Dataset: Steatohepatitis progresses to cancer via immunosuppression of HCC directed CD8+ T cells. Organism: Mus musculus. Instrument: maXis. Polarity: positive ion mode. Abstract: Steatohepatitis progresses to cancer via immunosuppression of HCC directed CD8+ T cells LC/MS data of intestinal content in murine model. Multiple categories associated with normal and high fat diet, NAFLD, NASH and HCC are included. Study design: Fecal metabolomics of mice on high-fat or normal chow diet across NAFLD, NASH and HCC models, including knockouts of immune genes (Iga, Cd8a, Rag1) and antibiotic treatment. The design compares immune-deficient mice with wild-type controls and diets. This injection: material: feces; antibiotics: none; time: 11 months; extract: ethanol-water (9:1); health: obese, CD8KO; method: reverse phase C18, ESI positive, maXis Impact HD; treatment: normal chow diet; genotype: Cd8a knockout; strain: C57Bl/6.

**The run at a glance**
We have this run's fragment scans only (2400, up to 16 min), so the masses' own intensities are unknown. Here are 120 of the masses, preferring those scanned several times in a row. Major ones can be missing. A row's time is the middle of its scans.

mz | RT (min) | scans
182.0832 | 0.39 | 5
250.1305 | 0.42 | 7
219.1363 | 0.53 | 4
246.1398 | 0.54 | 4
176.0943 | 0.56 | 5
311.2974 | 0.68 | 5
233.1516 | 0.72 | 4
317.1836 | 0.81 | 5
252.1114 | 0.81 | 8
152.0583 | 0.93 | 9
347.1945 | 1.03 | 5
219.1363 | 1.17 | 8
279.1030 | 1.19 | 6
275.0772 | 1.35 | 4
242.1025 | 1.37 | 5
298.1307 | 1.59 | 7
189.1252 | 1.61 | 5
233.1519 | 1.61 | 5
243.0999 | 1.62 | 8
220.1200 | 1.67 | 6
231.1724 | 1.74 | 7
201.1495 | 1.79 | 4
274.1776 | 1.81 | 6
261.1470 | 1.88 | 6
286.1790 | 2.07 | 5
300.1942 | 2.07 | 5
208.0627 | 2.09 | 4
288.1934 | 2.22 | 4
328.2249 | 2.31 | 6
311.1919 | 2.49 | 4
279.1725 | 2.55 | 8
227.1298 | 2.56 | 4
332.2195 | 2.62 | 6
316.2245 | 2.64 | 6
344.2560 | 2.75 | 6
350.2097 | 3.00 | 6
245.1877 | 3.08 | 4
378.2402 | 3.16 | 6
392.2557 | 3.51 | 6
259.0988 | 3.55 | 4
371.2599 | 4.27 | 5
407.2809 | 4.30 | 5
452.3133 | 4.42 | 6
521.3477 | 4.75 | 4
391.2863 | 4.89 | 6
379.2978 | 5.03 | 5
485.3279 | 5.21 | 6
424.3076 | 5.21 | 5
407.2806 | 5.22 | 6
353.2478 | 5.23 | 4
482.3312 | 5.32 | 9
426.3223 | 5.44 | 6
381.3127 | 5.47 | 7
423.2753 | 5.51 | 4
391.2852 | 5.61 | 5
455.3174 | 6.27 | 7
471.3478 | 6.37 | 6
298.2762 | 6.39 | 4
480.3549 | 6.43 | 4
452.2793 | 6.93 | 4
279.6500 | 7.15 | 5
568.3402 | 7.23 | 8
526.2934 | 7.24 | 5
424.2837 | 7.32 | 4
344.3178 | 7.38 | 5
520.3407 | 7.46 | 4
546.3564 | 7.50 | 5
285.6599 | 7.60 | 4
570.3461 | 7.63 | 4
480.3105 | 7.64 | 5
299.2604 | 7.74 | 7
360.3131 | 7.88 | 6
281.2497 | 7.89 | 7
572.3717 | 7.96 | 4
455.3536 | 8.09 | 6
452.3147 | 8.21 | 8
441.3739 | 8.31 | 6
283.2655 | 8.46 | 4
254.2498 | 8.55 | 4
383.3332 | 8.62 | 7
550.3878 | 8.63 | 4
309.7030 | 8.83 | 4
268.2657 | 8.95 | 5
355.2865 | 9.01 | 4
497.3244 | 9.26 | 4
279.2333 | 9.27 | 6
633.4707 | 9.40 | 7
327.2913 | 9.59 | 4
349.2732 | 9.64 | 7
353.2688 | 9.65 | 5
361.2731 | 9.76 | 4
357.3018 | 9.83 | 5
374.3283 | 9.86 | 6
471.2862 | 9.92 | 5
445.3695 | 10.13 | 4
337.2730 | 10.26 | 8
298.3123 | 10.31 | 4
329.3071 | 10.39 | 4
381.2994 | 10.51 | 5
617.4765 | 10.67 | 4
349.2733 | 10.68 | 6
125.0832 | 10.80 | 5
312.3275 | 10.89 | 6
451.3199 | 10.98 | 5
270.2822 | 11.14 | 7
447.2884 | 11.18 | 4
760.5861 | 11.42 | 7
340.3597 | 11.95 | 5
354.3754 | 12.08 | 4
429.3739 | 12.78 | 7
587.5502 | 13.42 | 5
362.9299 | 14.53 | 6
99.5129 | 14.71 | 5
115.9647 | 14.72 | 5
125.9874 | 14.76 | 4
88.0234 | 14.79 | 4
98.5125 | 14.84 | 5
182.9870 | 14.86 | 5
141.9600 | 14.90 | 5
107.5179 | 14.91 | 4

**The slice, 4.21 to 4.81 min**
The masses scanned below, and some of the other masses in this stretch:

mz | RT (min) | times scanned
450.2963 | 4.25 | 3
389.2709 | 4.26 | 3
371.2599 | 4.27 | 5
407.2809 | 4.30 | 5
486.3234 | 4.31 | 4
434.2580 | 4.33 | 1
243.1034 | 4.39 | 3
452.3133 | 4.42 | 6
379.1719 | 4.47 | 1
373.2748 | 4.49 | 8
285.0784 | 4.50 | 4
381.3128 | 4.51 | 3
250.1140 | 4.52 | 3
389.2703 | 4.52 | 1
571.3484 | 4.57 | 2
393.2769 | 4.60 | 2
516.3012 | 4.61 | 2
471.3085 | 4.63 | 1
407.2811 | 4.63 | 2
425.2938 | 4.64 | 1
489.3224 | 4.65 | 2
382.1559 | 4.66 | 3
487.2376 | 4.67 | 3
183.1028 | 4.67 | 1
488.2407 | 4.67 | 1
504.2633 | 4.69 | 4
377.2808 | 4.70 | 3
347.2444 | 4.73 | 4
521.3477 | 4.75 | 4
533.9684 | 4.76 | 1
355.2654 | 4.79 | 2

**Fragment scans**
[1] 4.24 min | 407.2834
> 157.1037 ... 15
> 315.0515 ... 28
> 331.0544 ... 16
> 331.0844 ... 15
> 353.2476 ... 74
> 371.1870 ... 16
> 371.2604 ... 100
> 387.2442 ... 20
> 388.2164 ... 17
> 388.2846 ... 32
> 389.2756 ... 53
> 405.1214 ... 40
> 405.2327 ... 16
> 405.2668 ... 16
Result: Ion formula probably C24H39O5+.

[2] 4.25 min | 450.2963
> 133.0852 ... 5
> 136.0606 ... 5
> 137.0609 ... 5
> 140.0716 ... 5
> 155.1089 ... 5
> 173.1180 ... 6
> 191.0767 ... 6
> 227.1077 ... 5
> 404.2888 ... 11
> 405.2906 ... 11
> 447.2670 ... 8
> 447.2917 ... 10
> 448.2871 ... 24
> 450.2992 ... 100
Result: Precursor loses CH2O2 to 404.2888. Ranked ion formulas (unconfirmed): C24H40N3O5+ 0.22. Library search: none.

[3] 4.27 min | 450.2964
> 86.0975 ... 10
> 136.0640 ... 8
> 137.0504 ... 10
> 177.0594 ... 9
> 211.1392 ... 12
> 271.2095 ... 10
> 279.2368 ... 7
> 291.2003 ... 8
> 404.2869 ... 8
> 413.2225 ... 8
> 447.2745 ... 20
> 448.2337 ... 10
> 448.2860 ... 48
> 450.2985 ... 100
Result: Low-mass fragments fit 86.0975 C5H12N+. Commonly read as 86.0975 (leucine or isoleucine immonium), though other structures fit. Formula: undetermined. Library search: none.

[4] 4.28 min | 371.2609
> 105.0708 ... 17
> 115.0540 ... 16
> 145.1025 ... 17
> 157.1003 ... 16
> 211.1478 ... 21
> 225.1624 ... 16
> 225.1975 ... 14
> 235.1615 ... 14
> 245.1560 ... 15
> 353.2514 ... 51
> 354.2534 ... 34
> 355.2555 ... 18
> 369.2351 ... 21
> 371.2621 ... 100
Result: Precursor loses H2O to 353.2514. Formula: undetermined. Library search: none.

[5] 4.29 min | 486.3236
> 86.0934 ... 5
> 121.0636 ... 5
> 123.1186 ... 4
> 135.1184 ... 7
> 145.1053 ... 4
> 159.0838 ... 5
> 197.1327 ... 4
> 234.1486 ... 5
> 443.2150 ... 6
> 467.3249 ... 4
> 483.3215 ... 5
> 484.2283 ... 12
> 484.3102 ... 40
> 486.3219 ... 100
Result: Low-mass fragments fit 135.1184 C10H15+, 123.1186 C9H15+. Formula: undetermined. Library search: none.

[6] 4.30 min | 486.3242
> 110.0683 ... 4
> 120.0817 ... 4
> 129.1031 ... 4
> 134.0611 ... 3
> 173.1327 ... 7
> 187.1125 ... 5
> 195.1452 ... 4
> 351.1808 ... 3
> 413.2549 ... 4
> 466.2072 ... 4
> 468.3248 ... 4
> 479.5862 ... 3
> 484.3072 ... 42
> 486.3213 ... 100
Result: Formula: undetermined. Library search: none.

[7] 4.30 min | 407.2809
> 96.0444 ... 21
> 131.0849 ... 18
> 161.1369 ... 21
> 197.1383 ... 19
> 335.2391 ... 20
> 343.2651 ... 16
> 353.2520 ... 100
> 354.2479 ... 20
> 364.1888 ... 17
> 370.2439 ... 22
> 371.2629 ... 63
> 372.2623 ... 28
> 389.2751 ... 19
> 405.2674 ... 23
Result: Precursor loses 2 H2O to 371.2629, 3 H2O to 353.2520, CH2O2 + H2O to 343.2651. Formula: undetermined. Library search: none.

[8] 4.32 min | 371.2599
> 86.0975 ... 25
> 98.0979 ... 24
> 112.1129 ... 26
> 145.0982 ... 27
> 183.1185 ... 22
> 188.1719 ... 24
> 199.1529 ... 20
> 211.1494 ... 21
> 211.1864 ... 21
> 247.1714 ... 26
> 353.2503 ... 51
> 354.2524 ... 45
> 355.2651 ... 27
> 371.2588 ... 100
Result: Precursor loses H2O to 353.2503. Low-mass fragments fit 112.1129 C7H14N+, 98.0979 C6H12N+, 86.0975 C5H12N+. Commonly read as 86.0975 (leucine or isoleucine immonium), though other structures fit. Formula: undetermined. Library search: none.

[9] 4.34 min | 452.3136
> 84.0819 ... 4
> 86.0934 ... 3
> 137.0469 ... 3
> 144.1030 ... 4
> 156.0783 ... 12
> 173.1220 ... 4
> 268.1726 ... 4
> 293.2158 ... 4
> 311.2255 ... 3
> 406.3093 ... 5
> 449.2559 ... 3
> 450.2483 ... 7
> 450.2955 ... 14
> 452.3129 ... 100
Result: Ion formula probably C24H42N3O5+. This scan alone may not settle the call.

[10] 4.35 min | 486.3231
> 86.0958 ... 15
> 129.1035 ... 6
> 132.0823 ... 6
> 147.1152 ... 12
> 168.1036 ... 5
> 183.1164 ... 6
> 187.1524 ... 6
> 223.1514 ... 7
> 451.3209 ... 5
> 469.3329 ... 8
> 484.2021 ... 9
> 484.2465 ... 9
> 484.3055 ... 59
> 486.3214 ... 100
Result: Ion formula probably C29H44NO5+. This scan alone may not settle the call.

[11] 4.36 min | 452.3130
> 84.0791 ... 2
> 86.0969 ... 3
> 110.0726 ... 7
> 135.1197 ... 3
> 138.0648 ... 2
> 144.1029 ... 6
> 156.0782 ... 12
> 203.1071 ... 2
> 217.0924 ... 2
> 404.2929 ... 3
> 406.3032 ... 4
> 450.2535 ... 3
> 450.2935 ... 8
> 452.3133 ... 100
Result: C24H42N3O5+; most likely C24H41N3O5 as [M+H]+. No structure assigned. This scan alone may not settle the call.
Peak assignments: 452.3133: C24H42N3O5+ (precursor); 404.2929: C23H38N3O3+ loss of CH4O2; 203.1071: C13H15O2+; 156.0782: C6H10N3O2+; 144.1029: C7H14NO2+; 110.0726: C5H8N3+; 86.0969: C5H12N+

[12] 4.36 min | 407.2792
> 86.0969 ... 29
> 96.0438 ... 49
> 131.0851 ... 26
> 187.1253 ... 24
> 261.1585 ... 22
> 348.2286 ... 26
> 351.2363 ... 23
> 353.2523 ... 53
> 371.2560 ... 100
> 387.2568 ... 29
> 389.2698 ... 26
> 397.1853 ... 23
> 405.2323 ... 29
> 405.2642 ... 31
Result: Precursor loses H2O to 389.2698, 2 H2O to 371.2560. Low-mass fragments fit 86.0969 C5H12N+. Commonly read as 86.0969 (leucine or isoleucine immonium), though other structures fit. Ranked ion formulas (unconfirmed): C19H39N2O7+ 0.10. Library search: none.

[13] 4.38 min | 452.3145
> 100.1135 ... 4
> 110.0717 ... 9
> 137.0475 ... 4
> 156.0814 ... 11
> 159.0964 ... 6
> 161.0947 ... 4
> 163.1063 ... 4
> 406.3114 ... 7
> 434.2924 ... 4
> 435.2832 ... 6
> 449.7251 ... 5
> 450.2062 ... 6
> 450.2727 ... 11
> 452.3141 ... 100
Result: Ion formula probably C24H42N3O5+. This scan alone may not settle the call.
Peak assignments: 452.3141: C24H42N3O5+ (precursor); 435.2832: C24H39N2O5+ loss of NH3; 406.3114: C23H40N3O3+ loss of CH2O2; 161.0947: C6H13N2O3+; 156.0814: C11H10N+; 110.0717: C5H8N3+; 100.1135: C6H14N+

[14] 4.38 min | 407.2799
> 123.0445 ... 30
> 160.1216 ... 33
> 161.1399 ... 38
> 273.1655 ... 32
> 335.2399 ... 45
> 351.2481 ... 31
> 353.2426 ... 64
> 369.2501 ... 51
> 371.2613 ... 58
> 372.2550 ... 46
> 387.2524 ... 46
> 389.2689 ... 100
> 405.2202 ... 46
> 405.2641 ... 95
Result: Ion formula probably C24H39O5+.

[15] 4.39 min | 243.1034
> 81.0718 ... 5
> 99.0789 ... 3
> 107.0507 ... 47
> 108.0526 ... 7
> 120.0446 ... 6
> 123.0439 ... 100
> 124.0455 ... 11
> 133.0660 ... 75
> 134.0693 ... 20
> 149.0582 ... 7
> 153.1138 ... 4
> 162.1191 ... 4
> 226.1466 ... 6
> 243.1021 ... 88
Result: C15H15O3+; most likely C15H14O3 as [M+H]+. No structure assigned. This scan alone may not settle the call.
Candidates for C15H14O3 [M+H]+, with the chance of each: Equol, Oc1ccc(C2COc3cc(O)ccc3C2)cc1, p=18%; 4-(3,4-dihydro-2H-chromen-3-yl)benzene-1,3-diol, Oc1ccc(C2COc3ccccc3C2)c(O)c1, p=7%; 2-(3-hydroxyphenyl)-3,4-dihydro-2H-chromen-7-ol, Oc1cccc(C2CCc3ccc(O)cc3O2)c1, p=3%; not listed, p=72%
Peak assignments: 243.1021: C15H15O3+ (precursor); 133.0660: C9H9O+; 123.0439: C7H7O2+; 107.0507: C7H7O+; 81.0718: C6H9+

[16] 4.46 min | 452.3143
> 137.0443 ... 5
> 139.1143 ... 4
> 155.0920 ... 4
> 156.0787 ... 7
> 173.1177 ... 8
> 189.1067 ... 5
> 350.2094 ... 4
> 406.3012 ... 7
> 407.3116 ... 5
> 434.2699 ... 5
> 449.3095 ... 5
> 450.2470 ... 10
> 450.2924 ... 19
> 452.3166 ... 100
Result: Ion formula probably C24H42N3O5+. This scan alone may not settle the call.

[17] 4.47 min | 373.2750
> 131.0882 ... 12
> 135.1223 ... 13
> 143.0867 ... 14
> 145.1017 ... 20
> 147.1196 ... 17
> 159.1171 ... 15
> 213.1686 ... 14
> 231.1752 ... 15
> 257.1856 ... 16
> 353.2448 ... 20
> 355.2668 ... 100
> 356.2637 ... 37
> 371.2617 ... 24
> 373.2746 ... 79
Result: Precursor loses H2O to 355.2668. Formula: undetermined. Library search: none.

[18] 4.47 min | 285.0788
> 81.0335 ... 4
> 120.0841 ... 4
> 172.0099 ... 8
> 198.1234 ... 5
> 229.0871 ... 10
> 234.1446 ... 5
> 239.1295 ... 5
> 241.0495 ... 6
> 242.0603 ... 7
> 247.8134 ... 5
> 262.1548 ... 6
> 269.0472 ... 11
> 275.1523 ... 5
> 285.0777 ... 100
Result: Ion formula C16H13O5+; adduct and structure open. This scan alone may not settle the call.

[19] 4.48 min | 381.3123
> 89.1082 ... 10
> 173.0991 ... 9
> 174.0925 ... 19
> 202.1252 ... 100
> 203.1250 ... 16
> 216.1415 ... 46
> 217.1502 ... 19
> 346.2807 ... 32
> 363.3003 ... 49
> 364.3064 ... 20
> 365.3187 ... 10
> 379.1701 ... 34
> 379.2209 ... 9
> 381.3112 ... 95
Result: Ion formula probably C22H41N2O3+. This scan alone may not settle the call.
Peak assignments: 381.3112: C22H41N2O3+ (precursor); 363.3003: C22H39N2O2+ loss of H2O; 202.1252: C13H16NO+; 174.0925: C11H12NO+; 173.0991: C12H13O+; 89.1082: C4H13N2+

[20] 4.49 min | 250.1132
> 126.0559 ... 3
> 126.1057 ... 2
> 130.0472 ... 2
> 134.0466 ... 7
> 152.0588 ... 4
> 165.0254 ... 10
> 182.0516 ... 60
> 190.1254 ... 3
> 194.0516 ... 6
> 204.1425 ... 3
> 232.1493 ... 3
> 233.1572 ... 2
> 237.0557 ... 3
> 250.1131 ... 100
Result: Tentatively N-(3-methylbut-2-enyl)-2-methylsulfanyl-7H-purin-6-amine, CSc1nc(NCC=C(C)C)c2[nH]cnc2n1 (C11H15N5S, [M+H]+). This scan alone may not settle the call.
Candidates for C11H15N5S [M+H]+, with the chance of each: N-(3-methylbut-2-enyl)-2-methylsulfanyl-7H-purin-6-amine, CSc1nc(NCC=C(C)C)c2[nH]cnc2n1, p=54%; not listed, p=46%
Peak assignments: 250.1131: C11H16N5S+ (precursor); 194.0516: C7H8N5S+ loss of C4H8; 182.0516: C6H8N5S+ loss of C5H8; 165.0254: C6H5N4S+ loss of C5H11N; 134.0466: C5H4N5+

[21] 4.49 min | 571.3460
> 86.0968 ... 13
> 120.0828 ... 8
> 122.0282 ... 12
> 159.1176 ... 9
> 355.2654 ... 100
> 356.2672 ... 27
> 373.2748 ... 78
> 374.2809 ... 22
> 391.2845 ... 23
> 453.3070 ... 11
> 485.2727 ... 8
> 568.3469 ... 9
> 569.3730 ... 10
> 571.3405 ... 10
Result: Precursor loses C6H12O6 to 391.2845. Low-mass fragments fit 86.0968 C5H12N+. Formula: undetermined. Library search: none.

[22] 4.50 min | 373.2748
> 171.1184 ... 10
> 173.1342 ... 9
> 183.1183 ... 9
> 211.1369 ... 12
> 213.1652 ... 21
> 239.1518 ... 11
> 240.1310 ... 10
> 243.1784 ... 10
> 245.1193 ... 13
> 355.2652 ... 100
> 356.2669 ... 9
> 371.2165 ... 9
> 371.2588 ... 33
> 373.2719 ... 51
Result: Ion formula probably C24H37O3+.
Peak assignments: 373.2719: C24H37O3+ (precursor); 355.2652: C24H35O2+ loss of H2O; 245.1193: C15H17O3+; 243.1784: C17H23O+; 213.1652: C16H21+; 183.1183: C14H15+; 173.1342: C13H17+; 171.1184: C13H15+

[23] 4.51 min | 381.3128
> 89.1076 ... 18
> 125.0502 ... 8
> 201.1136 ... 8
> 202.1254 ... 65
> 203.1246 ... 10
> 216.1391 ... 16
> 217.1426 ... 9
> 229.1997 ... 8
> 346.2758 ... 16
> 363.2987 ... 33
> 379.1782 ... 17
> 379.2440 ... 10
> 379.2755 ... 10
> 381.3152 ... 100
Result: Ion formula probably C22H41N2O3+. This scan alone may not settle the call.
Peak assignments: 381.3152: C22H41N2O3+ (precursor); 363.2987: C22H39N2O2+ loss of H2O; 346.2758: C22H36NO2+ loss of H2O + NH3; 202.1254: C13H16NO+; 89.1076: C4H13N2+

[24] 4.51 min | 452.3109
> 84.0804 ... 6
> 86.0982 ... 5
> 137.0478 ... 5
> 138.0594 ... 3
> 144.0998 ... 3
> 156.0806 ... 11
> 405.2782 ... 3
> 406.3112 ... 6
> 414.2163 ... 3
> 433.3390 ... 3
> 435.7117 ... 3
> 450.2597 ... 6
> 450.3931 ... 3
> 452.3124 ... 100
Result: Ion formula probably C24H42N3O5+. This scan alone may not settle the call.
Peak assignments: 452.3124: C24H42N3O5+ (precursor); 406.3112: C23H40N3O3+ loss of CH2O2; 405.2782: C23H37N2O4+ loss of CH5NO; 156.0806: C11H10N+; 86.0982: C5H12N+; 84.0804: C5H10N+

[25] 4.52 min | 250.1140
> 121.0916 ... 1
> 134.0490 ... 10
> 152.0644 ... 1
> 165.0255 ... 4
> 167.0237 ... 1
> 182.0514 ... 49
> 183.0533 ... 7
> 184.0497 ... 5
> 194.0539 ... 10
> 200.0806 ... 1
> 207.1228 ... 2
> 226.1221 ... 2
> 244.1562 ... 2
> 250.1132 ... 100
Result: Tentatively N-(3-methylbut-2-enyl)-2-methylsulfanyl-7H-purin-6-amine, CSc1nc(NCC=C(C)C)c2[nH]cnc2n1 (C11H15N5S, [M+H]+). This scan alone may not settle the call.
Candidates for C11H15N5S [M+H]+, with the chance of each: N-(3-methylbut-2-enyl)-2-methylsulfanyl-7H-purin-6-amine, CSc1nc(NCC=C(C)C)c2[nH]cnc2n1, p=54%; not listed, p=46%
Peak assignments: 250.1132: C11H16N5S+ (precursor); 182.0514: C6H8N5S+ loss of C5H8; 165.0255: C6H5N4S+ loss of C5H11N

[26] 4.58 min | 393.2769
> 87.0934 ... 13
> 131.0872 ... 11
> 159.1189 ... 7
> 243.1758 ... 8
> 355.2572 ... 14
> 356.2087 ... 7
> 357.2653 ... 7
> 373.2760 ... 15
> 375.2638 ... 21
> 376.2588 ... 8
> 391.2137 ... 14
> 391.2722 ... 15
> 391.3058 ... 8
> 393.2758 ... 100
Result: Precursor loses H2O to 375.2638. Low-mass fragments fit 87.0934 C4H11N2+. Formula: undetermined. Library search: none.

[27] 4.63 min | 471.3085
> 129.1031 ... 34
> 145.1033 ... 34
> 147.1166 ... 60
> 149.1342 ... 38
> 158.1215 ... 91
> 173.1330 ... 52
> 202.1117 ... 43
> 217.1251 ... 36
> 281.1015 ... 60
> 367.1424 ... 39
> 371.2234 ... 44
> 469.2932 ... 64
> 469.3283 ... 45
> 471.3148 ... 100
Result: Low-mass fragments fit 149.1342 C11H17+. Formula: undetermined. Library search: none.

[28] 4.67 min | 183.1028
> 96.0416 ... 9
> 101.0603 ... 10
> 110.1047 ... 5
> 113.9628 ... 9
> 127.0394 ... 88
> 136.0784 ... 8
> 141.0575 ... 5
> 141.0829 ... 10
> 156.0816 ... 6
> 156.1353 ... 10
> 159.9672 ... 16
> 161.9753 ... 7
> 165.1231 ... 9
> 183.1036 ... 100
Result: C10H15O3+; most likely C10H14O3 as [M+H]+. No structure assigned. This scan alone may not settle the call.
Candidates for C10H14O3 [M+H]+, with the chance of each: Fistupyrone, CC(C)CCc1cc(O)cc(=O)o1, p=7%; 3-butoxy-2-methylpyran-4-one, CCCCOc1c(C)occc1=O, p=5%; CCC(C)Cc1cc(O)cc(=O)o1 (in silico), p=3%; not listed, p=85%
Peak assignments: 183.1036: C10H15O3+ (precursor); 127.0394: C6H7O3+ loss of C4H8; 101.0603: C5H9O2+ loss of C5H6O

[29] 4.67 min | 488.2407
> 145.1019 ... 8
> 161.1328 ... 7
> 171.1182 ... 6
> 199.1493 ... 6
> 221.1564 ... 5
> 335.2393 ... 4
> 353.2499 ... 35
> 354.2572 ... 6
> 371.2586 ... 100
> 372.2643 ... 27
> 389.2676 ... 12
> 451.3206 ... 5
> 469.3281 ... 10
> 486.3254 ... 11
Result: Ion formula probably C24H39O8S+. What was isolated is the M+1 isotope of that ion.

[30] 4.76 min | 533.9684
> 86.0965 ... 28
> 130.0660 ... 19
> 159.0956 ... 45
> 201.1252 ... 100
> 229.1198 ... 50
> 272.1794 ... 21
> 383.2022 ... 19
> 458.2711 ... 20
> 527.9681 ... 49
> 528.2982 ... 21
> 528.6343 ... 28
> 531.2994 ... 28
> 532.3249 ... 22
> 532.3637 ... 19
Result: Low-mass fragments fit 86.0965 C5H12N+. Commonly read as 86.0965 (leucine or isoleucine immonium), though other structures fit. Formula: undetermined. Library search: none.

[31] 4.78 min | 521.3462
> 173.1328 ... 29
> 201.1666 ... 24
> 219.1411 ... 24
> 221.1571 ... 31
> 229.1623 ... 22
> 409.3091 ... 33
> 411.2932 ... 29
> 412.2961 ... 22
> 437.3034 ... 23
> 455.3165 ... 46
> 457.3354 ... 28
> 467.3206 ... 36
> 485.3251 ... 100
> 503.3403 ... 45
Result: Ion formula probably C30H49O7+.
Candidates for C30H48O7 [M+H]+, with the chance of each: Platicodigenin, CC1(C)CCC2(C(=O)O)C(O)CC3(C)C(=CCC4C5(C)CC(O)C(O)C(CO)(CO)C5CCC43C)C2C1, p=19%; not listed, p=81%
Peak assignments: 503.3403: C30H47O6+ loss of H2O; 485.3251: C30H45O5+ loss of 2 H2O; 467.3206: C30H43O4+ loss of 3 H2O; 457.3354: C29H45O4+ loss of CH2O2 + H2O; 455.3165: C29H43O4+; 437.3034: C29H41O3+; 411.2932: C27H39O3+; 409.3091: C28H41O2+; 229.1623: C16H21O+; 221.1571: C14H21O2+; 219.1411: C14H19O2+; 201.1666: C15H21+; 173.1328: C13H17+

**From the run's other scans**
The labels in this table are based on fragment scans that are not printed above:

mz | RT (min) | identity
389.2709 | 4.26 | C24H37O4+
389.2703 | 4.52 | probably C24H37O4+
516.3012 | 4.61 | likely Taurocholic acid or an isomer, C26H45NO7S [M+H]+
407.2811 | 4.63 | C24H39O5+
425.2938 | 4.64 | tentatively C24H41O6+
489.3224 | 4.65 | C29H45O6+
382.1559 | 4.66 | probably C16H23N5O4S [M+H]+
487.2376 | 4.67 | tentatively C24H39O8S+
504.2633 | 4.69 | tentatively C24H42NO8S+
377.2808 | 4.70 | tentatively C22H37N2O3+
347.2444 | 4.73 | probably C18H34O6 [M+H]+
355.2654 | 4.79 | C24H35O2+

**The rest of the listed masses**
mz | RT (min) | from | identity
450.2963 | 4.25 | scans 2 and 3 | unknown
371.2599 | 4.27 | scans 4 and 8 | unknown
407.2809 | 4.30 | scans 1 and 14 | tentatively C24H39O5+
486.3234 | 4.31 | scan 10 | tentatively C29H44NO5+
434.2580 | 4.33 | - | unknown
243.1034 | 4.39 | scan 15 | probably C15H14O3 [M+H]+
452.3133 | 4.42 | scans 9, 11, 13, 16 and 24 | probably C24H41N3O5 [M+H]+
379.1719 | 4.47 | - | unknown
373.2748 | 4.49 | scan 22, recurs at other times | tentatively C24H37O3+ (perhaps background, or a peak's tail)
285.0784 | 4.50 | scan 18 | probably C16H13O5+
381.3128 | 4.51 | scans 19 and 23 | tentatively C22H41N2O3+
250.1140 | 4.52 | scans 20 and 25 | tentatively N-(3-methylbut-2-enyl)-2-methylsulfanyl-7H-purin-6-amine, C11H15N5S [M+H]+
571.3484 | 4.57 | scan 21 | unknown
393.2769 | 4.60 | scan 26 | unknown
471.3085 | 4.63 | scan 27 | unknown
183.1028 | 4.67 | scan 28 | probably C10H14O3 [M+H]+
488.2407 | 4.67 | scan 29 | perhaps an isotope peak of C24H39O8S+
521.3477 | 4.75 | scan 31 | tentatively C30H49O7+
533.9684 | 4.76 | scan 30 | unknown